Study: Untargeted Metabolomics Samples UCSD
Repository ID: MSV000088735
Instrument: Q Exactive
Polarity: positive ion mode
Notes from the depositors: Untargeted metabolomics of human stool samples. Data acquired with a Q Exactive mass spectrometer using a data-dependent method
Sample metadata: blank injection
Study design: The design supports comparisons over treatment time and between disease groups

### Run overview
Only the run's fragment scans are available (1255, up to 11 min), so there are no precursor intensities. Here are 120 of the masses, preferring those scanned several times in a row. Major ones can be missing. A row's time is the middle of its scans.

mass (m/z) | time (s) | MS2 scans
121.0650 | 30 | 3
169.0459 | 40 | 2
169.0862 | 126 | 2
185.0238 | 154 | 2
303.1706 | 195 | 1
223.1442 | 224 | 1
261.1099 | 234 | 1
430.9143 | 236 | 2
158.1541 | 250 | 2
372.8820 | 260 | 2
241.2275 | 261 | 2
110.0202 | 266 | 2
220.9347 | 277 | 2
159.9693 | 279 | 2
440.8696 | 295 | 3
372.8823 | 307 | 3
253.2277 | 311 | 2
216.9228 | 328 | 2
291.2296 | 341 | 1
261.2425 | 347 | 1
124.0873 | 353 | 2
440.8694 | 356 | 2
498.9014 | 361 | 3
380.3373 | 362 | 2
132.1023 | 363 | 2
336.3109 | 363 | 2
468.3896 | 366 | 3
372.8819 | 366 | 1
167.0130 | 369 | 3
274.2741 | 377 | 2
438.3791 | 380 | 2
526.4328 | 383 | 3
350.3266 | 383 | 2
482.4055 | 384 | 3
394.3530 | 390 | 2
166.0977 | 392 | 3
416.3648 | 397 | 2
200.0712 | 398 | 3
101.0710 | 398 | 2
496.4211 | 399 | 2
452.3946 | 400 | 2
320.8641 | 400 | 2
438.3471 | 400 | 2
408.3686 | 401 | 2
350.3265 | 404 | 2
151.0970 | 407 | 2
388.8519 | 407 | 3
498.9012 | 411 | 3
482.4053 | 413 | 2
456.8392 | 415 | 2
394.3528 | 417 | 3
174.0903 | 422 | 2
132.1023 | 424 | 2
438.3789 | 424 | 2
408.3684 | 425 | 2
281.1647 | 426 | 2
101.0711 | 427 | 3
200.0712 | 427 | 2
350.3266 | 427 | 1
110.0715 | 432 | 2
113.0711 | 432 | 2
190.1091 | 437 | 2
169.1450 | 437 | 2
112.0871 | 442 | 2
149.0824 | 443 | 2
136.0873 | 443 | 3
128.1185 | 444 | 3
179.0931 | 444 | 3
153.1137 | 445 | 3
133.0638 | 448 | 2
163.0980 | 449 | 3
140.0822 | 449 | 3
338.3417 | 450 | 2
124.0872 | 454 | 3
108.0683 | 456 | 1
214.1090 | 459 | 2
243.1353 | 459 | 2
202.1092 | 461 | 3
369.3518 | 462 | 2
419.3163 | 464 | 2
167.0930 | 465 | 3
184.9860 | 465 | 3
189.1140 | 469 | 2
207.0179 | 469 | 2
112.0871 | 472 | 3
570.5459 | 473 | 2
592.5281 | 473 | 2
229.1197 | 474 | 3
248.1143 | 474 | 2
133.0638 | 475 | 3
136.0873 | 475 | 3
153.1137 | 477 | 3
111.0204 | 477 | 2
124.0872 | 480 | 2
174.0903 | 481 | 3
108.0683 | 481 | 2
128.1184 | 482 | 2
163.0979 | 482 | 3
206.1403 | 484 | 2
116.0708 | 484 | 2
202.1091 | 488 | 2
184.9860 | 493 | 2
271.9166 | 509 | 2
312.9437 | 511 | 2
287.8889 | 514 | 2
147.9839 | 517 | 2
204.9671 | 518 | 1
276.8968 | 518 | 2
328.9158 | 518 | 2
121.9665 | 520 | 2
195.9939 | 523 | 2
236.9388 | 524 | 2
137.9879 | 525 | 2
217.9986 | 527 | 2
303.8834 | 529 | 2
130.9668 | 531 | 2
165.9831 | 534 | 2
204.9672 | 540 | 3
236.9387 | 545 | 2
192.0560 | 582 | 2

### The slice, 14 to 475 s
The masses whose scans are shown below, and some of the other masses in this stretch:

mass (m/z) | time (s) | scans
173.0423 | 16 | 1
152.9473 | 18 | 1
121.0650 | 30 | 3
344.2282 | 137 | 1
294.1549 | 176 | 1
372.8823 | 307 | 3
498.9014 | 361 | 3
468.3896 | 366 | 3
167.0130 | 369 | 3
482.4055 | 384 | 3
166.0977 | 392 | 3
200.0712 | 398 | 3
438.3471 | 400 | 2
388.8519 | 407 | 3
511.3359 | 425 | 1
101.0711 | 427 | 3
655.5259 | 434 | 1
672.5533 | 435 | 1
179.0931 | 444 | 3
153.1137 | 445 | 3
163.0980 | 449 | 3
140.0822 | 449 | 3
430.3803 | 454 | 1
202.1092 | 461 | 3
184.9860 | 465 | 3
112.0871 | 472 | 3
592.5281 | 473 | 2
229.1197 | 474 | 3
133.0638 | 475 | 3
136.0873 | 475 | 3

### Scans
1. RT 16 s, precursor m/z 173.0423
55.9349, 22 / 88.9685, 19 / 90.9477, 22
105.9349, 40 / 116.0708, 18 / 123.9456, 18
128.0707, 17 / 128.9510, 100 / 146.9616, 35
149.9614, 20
No confident formula. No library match.

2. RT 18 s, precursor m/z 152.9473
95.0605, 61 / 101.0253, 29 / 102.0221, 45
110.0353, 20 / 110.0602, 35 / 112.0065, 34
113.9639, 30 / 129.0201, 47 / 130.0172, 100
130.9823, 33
No confident formula. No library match.

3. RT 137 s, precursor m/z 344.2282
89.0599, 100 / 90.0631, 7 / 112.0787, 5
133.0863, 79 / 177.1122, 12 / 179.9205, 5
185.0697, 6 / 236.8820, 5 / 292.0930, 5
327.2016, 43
Likely heptaethylene glycol, OCCOCCOCCOCCOCCOCCOCCO (C14H30O8, [M+NH4]+). Confidence 0.88. Likely class: Organooxygen compounds. A better scan would help confirm this.
Possible structures for C14H30O8 [M+NH4]+ (probability):
- heptaethylene glycol, OCCOCCOCCOCCOCCOCCOCCO: 88%
- none of these: 12%
Peaks:
- m/z 89.0599 C4H9O2+
- m/z 133.0863 C6H13O3+
- m/z 177.1122 C8H17O4+
- m/z 327.2016 C14H31O8+ (loss of NH3)

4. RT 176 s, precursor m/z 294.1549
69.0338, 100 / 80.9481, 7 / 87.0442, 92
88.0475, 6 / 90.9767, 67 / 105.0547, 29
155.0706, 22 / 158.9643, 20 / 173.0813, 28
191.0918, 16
[M+NH4]+ of C12H20O7; best candidate, uncertain: 3R-[3R-(3R-Hydroxybutyryloxy)-butyryloxy)buteric acid, CC(O)CC(=O)OC(C)CC(=O)OC(C)CC(=O)O. Confidence 0.68.
Possible structures for C12H20O7 [M+NH4]+ (probability):
- 3R-[3R-(3R-Hydroxybutyryloxy)-butyryloxy)buteric acid, CC(O)CC(=O)OC(C)CC(=O)OC(C)CC(=O)O: 68%
- 2-[3-(4-hydroxybutanoyloxy)butanoyloxy]butanoic acid, CCC(OC(=O)CC(C)OC(=O)CCCO)C(=O)O: 4%
- none of these: 28%
Peaks:
- m/z 69.0338 C4H5O+
- m/z 87.0442 C4H7O2+
- m/z 105.0547 C4H9O3+ (loss of C8H15NO4)
- m/z 155.0706 C8H11O3+
- m/z 173.0813 C8H13O4+ (loss of C4H11NO3)
- m/z 191.0918 C8H15O5+ (loss of C4H9NO2)

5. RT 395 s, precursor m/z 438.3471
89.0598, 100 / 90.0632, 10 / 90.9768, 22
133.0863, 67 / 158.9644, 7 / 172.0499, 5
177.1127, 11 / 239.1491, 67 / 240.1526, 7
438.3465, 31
Fragments with one fitting formula: 133.0863 C6H13O3+, 89.0598 C4H9O2+. No confident formula. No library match.

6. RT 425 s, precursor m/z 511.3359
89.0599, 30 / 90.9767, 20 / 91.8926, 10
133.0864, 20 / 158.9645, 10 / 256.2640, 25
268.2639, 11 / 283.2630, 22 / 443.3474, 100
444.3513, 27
Fragments with one fitting formula: 133.0864 C6H13O3+, 89.0599 C4H9O2+. No confident formula. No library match.

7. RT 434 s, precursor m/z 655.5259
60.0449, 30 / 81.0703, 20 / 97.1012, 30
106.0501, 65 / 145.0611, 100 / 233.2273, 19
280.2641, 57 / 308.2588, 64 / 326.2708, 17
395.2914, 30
Ion C37H71N2O7+, likely [M+H]+ of C37H70N2O7; structure open. Confidence 0.99.
Peaks:
- m/z 60.0449 C2H6NO+
- m/z 81.0703 C6H9+
- m/z 97.1012 C7H13+
- m/z 106.0501 C3H8NO3+
- m/z 145.0611 C5H9N2O3+
- m/z 233.2273 C17H29+
- m/z 280.2641 C18H34NO+
- m/z 308.2588 C19H34NO2+
- m/z 326.2708 C19H36NO3+
- m/z 395.2914 C22H39N2O4+

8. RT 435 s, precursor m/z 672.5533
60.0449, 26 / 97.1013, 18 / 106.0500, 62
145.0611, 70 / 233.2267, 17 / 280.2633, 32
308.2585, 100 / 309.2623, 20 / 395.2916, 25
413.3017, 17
Elutes with scan 7, and together they fit one molecule, C37H70N2O7, as [M+H]+ there and [M+NH4]+ here. [M+NH4]+ of C37H70N2O7; a weak lead is CC(C)CCCCCCCCCCCC(=O)OC(CCCCCCCCCCCC(C)C)CC(=O)NCC(=O)NC(CO)C(=O)O or something close to it. Confidence 0.52.
Possible structures for C37H70N2O7 [M+NH4]+ (probability):
- CC(C)CCCCCCCCCCCC(=O)OC(CCCCCCCCCCCC(C)C)CC(=O)NCC(=O)NC(CO)C(=O)O: 20%
- none of these: 80%
Peaks:
- m/z 60.0449 C2H6NO+
- m/z 97.1013 C7H13+
- m/z 106.0500 C3H8NO3+
- m/z 145.0611 C5H9N2O3+
- m/z 233.2267 C17H29+
- m/z 280.2633 C18H34NO+
- m/z 308.2585 C19H34NO2+
- m/z 413.3017 C22H41N2O5+

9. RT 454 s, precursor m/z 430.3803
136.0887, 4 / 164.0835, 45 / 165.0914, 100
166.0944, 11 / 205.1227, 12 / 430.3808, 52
No confident formula. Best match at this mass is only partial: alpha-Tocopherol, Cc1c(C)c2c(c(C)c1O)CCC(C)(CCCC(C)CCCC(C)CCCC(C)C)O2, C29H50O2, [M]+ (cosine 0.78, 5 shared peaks).

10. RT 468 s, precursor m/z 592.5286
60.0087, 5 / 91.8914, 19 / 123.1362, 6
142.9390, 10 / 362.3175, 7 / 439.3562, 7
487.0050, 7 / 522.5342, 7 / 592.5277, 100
Composition C35H71NNaO4+; not identified further. Another ion of the same compound would help confirm this.

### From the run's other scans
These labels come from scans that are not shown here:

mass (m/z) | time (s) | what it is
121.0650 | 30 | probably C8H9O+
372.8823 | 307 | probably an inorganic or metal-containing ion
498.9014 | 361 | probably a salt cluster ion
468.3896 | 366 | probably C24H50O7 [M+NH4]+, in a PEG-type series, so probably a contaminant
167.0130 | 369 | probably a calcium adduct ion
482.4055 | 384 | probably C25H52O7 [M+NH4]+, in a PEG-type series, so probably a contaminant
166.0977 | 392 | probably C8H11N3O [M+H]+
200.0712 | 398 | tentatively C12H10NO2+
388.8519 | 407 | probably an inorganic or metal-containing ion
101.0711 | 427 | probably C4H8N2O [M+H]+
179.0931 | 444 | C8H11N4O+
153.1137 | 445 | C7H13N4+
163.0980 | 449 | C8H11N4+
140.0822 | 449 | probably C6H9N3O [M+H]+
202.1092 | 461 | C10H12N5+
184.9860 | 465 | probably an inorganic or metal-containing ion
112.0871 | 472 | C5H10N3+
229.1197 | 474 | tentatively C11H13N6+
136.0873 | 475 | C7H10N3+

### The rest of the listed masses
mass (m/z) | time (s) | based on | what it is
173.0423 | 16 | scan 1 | no label
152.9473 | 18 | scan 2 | no label
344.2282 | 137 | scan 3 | likely heptaethylene glycol, C14H30O8 [M+NH4]+, usually a lab contaminant
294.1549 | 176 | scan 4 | tentatively 3R-[3R-(3R-Hydroxybutyryloxy)-butyryloxy)buteric acid, C12H20O7 [M+NH4]+
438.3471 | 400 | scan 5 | no label
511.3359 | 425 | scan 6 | no label
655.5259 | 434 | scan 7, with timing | probably [M+H]+ of the molecule that gives 672.5533 (C37H70N2O7)
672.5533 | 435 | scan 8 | tentatively CC(C)CCCCCCCCCCCC(=O)OC(CCCCCCCCCCCC(C)C)CC(=O)NCC(=O)NC(CO)C(=O)O or an isomer, C37H70N2O7 [M+NH4]+
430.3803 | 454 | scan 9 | no label
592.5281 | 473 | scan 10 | probably C35H71NNaO4+
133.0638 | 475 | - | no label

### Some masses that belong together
- At 435 s, 2 masses probably come from one molecule, tentatively CC(C)CCCCCCCCCCCC(=O)OC(CCCCCCCCCCCC(C)C)CC(=O)NCC(=O)NC(CO)C(=O)O or an isomer (C37H70N2O7): 672.5533 [M+NH4]+ and 655.5259 [M+H]+.